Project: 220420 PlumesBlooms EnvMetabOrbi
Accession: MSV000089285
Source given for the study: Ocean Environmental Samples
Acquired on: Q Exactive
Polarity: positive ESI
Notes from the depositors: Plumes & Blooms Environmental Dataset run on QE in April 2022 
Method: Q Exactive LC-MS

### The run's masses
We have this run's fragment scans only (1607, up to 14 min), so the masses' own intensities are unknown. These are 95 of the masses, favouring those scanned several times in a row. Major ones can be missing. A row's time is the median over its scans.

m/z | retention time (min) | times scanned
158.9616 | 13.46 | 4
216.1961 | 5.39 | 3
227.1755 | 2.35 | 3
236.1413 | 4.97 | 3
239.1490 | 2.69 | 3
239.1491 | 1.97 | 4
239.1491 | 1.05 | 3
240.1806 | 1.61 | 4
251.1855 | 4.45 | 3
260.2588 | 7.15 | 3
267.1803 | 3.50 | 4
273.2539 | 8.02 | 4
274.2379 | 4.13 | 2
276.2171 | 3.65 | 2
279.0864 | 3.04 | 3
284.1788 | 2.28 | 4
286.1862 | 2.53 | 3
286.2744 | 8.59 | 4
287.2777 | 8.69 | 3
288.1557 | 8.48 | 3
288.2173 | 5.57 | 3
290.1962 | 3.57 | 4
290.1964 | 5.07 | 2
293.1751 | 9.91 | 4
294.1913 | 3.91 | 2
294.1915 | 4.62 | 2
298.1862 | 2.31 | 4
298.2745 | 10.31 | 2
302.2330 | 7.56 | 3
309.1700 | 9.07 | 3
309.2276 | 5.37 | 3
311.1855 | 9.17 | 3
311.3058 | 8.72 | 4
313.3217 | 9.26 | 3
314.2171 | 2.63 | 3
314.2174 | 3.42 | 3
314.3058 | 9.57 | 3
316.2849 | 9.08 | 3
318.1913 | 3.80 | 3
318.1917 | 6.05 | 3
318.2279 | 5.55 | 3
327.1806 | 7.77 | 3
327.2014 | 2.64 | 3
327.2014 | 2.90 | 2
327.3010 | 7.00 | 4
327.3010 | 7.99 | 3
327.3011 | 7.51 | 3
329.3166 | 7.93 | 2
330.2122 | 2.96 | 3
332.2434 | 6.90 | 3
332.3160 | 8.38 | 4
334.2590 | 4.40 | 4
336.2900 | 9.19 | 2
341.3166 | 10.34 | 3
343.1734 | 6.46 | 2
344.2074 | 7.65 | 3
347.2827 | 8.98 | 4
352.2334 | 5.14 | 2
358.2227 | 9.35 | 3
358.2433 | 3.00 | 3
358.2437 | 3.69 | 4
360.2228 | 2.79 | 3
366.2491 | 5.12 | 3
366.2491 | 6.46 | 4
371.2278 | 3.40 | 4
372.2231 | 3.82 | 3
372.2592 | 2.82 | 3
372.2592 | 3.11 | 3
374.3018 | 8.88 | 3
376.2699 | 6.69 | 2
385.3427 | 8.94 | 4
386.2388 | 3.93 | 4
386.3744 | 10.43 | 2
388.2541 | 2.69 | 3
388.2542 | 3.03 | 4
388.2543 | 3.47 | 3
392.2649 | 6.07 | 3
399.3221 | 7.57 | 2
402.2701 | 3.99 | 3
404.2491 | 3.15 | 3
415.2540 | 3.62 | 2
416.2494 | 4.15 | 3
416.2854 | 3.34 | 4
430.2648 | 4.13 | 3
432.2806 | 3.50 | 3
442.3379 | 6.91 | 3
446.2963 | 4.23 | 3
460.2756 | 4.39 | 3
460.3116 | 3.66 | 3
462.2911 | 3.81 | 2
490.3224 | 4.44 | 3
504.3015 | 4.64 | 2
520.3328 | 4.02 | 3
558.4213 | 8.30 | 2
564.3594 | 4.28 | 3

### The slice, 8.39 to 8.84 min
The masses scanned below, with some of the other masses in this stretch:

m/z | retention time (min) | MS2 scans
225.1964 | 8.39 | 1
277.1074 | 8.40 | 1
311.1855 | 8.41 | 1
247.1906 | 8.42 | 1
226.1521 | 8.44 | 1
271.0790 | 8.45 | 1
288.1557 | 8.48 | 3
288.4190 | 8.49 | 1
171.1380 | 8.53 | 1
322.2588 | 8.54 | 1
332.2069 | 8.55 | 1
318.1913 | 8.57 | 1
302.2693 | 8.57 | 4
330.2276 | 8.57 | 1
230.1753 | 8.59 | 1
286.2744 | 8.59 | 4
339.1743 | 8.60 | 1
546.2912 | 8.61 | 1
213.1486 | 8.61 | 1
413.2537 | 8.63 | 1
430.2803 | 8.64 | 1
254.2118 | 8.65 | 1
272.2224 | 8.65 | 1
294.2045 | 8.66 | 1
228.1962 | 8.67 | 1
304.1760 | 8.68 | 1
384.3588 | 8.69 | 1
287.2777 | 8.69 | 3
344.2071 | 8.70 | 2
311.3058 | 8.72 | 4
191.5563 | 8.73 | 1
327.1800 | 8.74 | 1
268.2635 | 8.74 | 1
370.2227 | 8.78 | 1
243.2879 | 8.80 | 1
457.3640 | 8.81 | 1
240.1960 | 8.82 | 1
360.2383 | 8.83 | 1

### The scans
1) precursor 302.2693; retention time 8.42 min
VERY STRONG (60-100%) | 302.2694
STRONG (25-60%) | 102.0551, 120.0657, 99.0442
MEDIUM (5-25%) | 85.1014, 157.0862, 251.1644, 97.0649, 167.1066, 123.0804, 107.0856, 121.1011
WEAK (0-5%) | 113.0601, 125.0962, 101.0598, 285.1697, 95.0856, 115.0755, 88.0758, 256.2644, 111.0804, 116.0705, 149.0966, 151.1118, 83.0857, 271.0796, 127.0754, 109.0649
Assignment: [M+H]+ of C17H35NO3; probably CCCCCCCCCCCCCNC(C(=O)O)C(C)O or a near isomer.
Peak formulas, by exact mass: 85.1014 = C6H13+ | 88.0758 = C4H10NO+ | 95.0856 = C7H11+ | 97.0649 = C6H9O+ | 99.0442 = C5H7O2+ | 101.0598 = C5H9O2+ | 102.0551 = C4H8NO2+ | 107.0856 = C8H11+ | 111.0804 = C7H11O+ | 113.0601 = C6H9O2+ | 115.0755 = C6H11O2+ | 116.0705 = C5H10NO2+ | 120.0657 = C4H10NO3+ | 121.1011 = C9H13+ | 123.0804 = C8H11O+ | 125.0962 = C8H13O+ | 149.0966 = C10H13O+ | 151.1118 = C10H15O+ | 157.0862 = C8H13O3+ | 256.2644 = C16H34NO+ | 302.2694 = C17H36NO3+ precursor
Candidates for C17H35NO3 [M+H]+, with the chance of each: CCCCCCCCCCCCCNC(C(=O)O)C(C)O (0.35) | something else (0.65)

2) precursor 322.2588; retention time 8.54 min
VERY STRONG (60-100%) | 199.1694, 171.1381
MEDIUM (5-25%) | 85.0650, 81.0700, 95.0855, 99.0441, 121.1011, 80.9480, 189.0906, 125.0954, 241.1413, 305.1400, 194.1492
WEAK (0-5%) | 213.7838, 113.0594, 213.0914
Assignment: Best ion formula, uncertain: C16H36NO5+. This scan alone may not settle the call.

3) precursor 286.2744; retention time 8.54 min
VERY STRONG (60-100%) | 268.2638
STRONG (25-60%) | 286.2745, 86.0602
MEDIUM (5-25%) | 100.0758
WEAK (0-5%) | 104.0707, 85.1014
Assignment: Likely formula C17H35NO2 ([M+H]+, ion C17H36NO2+).
Peak formulas, by exact mass: 86.0602 = C4H8NO+ | 100.0758 = C5H10NO+ | 268.2638 = C17H34NO+ | 286.2745 = C17H36NO2+ precursor

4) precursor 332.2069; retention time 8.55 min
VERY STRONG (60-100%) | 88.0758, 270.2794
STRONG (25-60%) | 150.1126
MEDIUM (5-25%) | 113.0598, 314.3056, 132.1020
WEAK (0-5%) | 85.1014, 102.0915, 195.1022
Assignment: Low-mass fragments fit 150.1126 C6H16NO3+, 132.1020 C6H14NO2+, 113.0598 C6H9O2+, 88.0758 C4H10NO+.

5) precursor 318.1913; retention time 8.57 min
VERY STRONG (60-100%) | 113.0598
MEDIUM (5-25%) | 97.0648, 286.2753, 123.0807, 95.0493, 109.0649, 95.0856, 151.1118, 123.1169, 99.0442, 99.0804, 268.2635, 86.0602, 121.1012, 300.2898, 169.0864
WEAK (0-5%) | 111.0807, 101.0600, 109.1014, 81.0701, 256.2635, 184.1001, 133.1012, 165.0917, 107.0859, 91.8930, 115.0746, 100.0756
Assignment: Best ion formula, uncertain: C15H28NO6+.
Peak formulas, by exact mass: 81.0701 = C6H9+ | 86.0602 = C4H8NO+ | 95.0493 = C6H7O+ | 95.0856 = C7H11+ | 97.0648 = C6H9O+ | 99.0442 = C5H7O2+ | 99.0804 = C6H11O+ | 101.0600 = C5H9O2+ | 109.0649 = C7H9O+ | 109.1014 = C8H13+ | 111.0807 = C7H11O+ | 113.0598 = C6H9O2+ | 121.1012 = C9H13+ | 123.0807 = C8H11O+ | 123.1169 = C9H15+ | 151.1118 = C10H15O+ | 169.0864 = C9H13O3+

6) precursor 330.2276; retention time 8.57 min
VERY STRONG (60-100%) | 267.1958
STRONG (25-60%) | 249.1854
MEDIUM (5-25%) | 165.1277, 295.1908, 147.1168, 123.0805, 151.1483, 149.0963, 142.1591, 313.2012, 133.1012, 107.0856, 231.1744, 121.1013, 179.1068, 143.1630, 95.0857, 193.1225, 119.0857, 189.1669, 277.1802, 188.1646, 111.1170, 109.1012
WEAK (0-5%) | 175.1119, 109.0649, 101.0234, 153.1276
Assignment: The ion is C17H32NO5+.
Peak formulas, by exact mass: 95.0857 = C7H11+ | 101.0234 = C4H5O3+ | 107.0856 = C8H11+ | 109.0649 = C7H9O+ | 109.1012 = C8H13+ | 111.1170 = C8H15+ | 119.0857 = C9H11+ | 121.1013 = C9H13+ | 123.0805 = C8H11O+ | 133.1012 = C10H13+ | 147.1168 = C11H15+ | 149.0963 = C10H13O+ | 151.1483 = C11H19+ | 153.1276 = C10H17O+ | 165.1277 = C11H17O+ | 175.1119 = C12H15O+ | 179.1068 = C11H15O2+ | 188.1646 = C10H22NO2+ | 231.1744 = C16H23O+ | 249.1854 = C16H25O2+ | 267.1958 = C16H27O3+ | 277.1802 = C17H25O3+ | 295.1908 = C17H27O4+ | 313.2012 = C17H29O5+

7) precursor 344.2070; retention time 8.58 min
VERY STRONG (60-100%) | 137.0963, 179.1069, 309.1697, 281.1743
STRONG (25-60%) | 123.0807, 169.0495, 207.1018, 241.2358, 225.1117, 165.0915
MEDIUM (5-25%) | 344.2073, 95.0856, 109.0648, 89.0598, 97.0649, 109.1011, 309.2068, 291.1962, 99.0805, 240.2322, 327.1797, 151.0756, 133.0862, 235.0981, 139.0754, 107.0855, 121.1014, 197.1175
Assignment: The ion is C17H30NO6+.
Peak formulas, by exact mass: 89.0598 = C4H9O2+ | 95.0856 = C7H11+ | 97.0649 = C6H9O+ | 99.0805 = C6H11O+ | 107.0855 = C8H11+ | 109.0648 = C7H9O+ | 109.1011 = C8H13+ | 121.1014 = C9H13+ | 123.0807 = C8H11O+ | 133.0862 = C6H13O3+ | 137.0963 = C9H13O+ | 139.0754 = C8H11O2+ | 151.0756 = C9H11O2+ | 165.0915 = C10H13O2+ | 169.0495 = C8H9O4+ | 179.1069 = C11H15O2+ | 197.1175 = C11H17O3+ | 225.1117 = C12H17O4+ | 281.1743 = C16H25O4+ | 309.1697 = C17H25O5+ | 327.1797 = C17H27O6+ | 344.2073 = C17H30NO6+ precursor

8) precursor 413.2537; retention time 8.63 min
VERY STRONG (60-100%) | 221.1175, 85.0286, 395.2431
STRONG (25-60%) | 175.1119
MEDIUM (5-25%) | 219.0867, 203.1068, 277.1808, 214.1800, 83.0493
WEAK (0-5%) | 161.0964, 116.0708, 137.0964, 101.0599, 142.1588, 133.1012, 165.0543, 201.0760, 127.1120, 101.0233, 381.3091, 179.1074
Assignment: Best ion formula, uncertain: C22H37O7+.
Peak formulas, by exact mass: 83.0493 = C5H7O+ | 85.0286 = C4H5O2+ | 161.0964 = C11H13O+ | 175.1119 = C12H15O+ | 203.1068 = C13H15O2+ | 219.0867 = C9H15O6+ | 221.1175 = C13H17O3+ | 277.1808 = C17H25O3+ | 395.2431 = C22H35O6+

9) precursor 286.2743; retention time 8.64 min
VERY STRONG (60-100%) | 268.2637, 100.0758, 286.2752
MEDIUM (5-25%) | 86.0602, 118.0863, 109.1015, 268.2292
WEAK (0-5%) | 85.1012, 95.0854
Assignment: Likely formula C17H35NO2 ([M+H]+, ion C17H36NO2+).
Peak formulas, by exact mass: 86.0602 = C4H8NO+ | 100.0758 = C5H10NO+ | 109.1015 = C8H13+ | 118.0863 = C5H12NO2+ | 268.2637 = C17H34NO+ | 286.2752 = C17H36NO2+ precursor

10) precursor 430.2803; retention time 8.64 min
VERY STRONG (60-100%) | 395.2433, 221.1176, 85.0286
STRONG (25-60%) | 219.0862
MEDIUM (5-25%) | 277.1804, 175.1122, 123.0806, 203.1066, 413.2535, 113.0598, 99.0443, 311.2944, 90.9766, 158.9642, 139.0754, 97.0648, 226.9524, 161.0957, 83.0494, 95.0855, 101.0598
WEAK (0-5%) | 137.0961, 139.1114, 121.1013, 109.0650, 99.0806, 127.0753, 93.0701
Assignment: The ion is C22H40NO7+.
Peak formulas, by exact mass: 83.0494 = C5H7O+ | 85.0286 = C4H5O2+ | 95.0855 = C7H11+ | 97.0648 = C6H9O+ | 99.0443 = C5H7O2+ | 99.0806 = C6H11O+ | 101.0598 = C5H9O2+ | 109.0650 = C7H9O+ | 113.0598 = C6H9O2+ | 121.1013 = C9H13+ | 123.0806 = C8H11O+ | 137.0961 = C9H13O+ | 139.0754 = C8H11O2+ | 139.1114 = C9H15O+ | 161.0957 = C11H13O+ | 175.1122 = C12H15O+ | 203.1066 = C13H15O2+ | 219.0862 = C9H15O6+ | 221.1176 = C13H17O3+ | 311.2944 = C20H39O2+ | 395.2433 = C22H35O6+ | 413.2535 = C22H37O7+

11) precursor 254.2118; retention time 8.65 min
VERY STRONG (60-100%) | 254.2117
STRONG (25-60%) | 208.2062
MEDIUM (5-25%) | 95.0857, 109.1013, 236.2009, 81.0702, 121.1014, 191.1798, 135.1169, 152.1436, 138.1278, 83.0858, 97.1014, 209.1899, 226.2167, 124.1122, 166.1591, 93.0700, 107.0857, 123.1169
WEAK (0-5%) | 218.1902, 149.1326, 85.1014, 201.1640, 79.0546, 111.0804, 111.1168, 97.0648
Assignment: The ion is C15H28NO2+.
Peak formulas, by exact mass: 79.0546 = C6H7+ | 81.0702 = C6H9+ | 83.0858 = C6H11+ | 85.1014 = C6H13+ | 93.0700 = C7H9+ | 95.0857 = C7H11+ | 97.0648 = C6H9O+ | 97.1014 = C7H13+ | 107.0857 = C8H11+ | 109.1013 = C8H13+ | 111.0804 = C7H11O+ | 111.1168 = C8H15+ | 121.1014 = C9H13+ | 123.1169 = C9H15+ | 124.1122 = C8H14N+ | 135.1169 = C10H15+ | 138.1278 = C9H16N+ | 149.1326 = C11H17+ | 152.1436 = C10H18N+ | 166.1591 = C11H20N+ | 191.1798 = C14H23+ | 201.1640 = C15H21+ | 208.2062 = C14H26N+ | 209.1899 = C14H25O+ | 218.1902 = C15H24N+ | 226.2167 = C14H28NO+ | 236.2009 = C15H26NO+ | 254.2117 = C15H28NO2+ precursor

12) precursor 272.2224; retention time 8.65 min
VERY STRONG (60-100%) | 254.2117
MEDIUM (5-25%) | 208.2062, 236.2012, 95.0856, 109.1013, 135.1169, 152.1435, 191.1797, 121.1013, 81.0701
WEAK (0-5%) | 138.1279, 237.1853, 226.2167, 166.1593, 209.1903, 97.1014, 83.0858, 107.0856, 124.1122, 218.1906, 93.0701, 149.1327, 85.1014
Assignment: Likely formula C15H29NO3 ([M+H]+, ion C15H30NO3+).
Peak formulas, by exact mass: 81.0701 = C6H9+ | 95.0856 = C7H11+ | 109.1013 = C8H13+ | 121.1013 = C9H13+ | 135.1169 = C10H15+ | 138.1279 = C9H16N+ | 152.1435 = C10H18N+ | 191.1797 = C14H23+ | 208.2062 = C14H26N+ | 236.2012 = C15H26NO+ | 237.1853 = C15H25O2+ | 254.2117 = C15H28NO2+
Candidates for C15H29NO3 [M+H]+, with the chance of each: 15-amino-15-oxopentadecanoic acid, NC(=O)CCCCCCCCCCCCCC(=O)O (in silico) (0.16) | something else (0.84)

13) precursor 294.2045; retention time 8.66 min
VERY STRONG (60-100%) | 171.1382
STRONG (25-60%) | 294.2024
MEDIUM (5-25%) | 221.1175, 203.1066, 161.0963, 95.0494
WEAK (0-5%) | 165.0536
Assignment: Appears at about the same time as scan 12, and together they fit one molecule, C15H29NO3, as [M+H]+ there and [M+Na]+ here. That would make the ion C15H29NNaO3+.
Peak formulas, by exact mass: 95.0494 = C6H7O+ | 161.0963 = C11H13O+ | 171.1382 = C10H19O2+ | 294.2024 = C15H29NNaO3+ precursor

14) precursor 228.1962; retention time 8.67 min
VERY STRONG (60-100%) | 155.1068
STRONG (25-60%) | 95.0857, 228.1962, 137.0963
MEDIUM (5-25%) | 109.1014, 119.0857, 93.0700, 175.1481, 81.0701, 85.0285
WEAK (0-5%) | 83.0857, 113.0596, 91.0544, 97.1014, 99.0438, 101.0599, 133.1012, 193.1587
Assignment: Likely formula C13H22O2 ([M+NH4]+, ion C13H26NO2+).
Peak formulas, by exact mass: 81.0701 = C6H9+ | 83.0857 = C6H11+ | 85.0285 = C4H5O2+ | 93.0700 = C7H9+ | 95.0857 = C7H11+ | 109.1014 = C8H13+ | 113.0596 = C6H9O2+ | 119.0857 = C9H11+ | 155.1068 = C9H15O2+ | 175.1481 = C13H19+ | 228.1962 = C13H26NO2+ precursor

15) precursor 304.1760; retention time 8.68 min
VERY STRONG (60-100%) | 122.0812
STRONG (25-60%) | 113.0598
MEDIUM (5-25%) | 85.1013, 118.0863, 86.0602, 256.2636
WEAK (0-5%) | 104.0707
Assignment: The ion is C14H26NO6+.
Peak formulas, by exact mass: 85.1013 = C6H13+ | 113.0598 = C6H9O2+

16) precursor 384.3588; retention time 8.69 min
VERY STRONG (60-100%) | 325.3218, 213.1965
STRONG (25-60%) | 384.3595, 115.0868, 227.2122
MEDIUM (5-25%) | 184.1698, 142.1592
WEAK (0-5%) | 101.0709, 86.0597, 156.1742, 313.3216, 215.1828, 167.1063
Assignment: Likely formula C22H45N3O2 ([M+H]+, ion C22H46N3O2+).
Peak formulas, by exact mass: 115.0868 = C5H11N2O+ | 142.1592 = C9H20N+ | 184.1698 = C11H22NO+ | 213.1965 = C12H25N2O+ | 227.2122 = C13H27N2O+ | 325.3218 = C20H41N2O+ | 384.3595 = C22H46N3O2+ precursor

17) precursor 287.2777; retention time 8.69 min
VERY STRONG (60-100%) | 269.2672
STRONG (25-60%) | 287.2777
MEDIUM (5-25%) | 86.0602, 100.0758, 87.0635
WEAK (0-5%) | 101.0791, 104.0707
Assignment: Best ion formula, uncertain: C17H36NO2+. The selected precursor is its M+1 isotope peak.

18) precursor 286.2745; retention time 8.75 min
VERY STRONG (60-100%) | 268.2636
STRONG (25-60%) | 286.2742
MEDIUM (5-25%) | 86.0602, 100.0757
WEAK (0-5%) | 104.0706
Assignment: Likely formula C17H35NO2 ([M+H]+, ion C17H36NO2+).
Peak formulas, by exact mass: 86.0602 = C4H8NO+ | 100.0757 = C5H10NO+ | 268.2636 = C17H34NO+ | 286.2742 = C17H36NO2+ precursor

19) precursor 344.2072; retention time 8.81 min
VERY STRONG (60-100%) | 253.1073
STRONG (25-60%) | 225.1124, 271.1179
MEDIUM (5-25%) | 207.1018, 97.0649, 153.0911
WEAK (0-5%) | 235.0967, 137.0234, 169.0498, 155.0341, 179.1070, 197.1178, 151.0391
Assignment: Likely formula C17H26O6 ([M+NH4]+, ion C17H30NO6+). Some main peaks are unassigned, so the spectrum may be mixed.

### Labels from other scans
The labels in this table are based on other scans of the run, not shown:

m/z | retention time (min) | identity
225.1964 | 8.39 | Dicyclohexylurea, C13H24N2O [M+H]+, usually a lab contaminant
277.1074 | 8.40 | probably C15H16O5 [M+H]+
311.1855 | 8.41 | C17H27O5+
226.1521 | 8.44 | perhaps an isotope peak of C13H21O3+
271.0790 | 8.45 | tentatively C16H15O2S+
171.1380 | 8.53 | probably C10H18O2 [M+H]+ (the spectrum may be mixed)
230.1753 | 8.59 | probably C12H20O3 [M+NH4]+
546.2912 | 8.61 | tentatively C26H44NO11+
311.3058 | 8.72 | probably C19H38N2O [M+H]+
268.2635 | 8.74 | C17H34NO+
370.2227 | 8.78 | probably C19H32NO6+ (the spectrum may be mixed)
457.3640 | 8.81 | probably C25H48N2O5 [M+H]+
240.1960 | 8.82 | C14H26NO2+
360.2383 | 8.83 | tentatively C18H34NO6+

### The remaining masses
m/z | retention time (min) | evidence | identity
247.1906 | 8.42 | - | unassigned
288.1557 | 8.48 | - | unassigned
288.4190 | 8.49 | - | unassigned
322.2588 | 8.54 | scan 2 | tentatively C16H36NO5+
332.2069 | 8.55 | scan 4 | unassigned
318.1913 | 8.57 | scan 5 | tentatively C15H28NO6+
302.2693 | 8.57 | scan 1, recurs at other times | likely CCCCCCCCCCCCCNC(C(=O)O)C(C)O or an isomer, C17H35NO3 [M+H]+ (perhaps background, or a peak's tail)
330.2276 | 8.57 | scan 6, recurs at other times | C17H32NO5+ (perhaps background, or a peak's tail)
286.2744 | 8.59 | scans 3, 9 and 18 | probably C17H35NO2 [M+H]+
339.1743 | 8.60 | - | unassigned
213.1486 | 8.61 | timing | probably [M+H]+ of the molecule that gives 230.1753 (C12H20O3)
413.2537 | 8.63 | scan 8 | tentatively C22H37O7+
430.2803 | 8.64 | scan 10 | C22H40NO7+
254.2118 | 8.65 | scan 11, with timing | probably [M+H-H2O]+ of the molecule that gives 272.2224 (C15H29NO3)
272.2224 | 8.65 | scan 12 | probably C15H29NO3 [M+H]+
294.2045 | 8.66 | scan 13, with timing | probably [M+Na]+ of the molecule that gives 272.2224 (C15H29NO3)
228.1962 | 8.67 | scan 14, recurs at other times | probably C13H22O2 [M+NH4]+ (perhaps background, or a peak's tail)
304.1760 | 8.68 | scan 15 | C14H26NO6+
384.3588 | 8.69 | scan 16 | probably C22H45N3O2 [M+H]+
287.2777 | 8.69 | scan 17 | perhaps an isotope peak of C17H36NO2+
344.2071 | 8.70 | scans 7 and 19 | probably C17H26O6 [M+NH4]+ (the spectrum may be mixed)
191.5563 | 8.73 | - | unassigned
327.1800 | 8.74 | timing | probably [M+H]+ of the molecule that gives 344.2071 (C17H26O6)
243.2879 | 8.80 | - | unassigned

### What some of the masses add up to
- At 8.59 min, 2 masses probably come from one molecule, C12H20O3: 230.1753 [M+NH4]+ and 213.1486 [M+H]+.
- At 8.65 min, 3 masses probably come from one molecule, C15H29NO3: 272.2224 [M+H]+, 294.2045 [M+Na]+ and 254.2118 [M+H-H2O]+.
- At 8.70 min, 2 masses probably come from one molecule, C17H26O6: 344.2071 [M+NH4]+ and 327.1800 [M+H]+.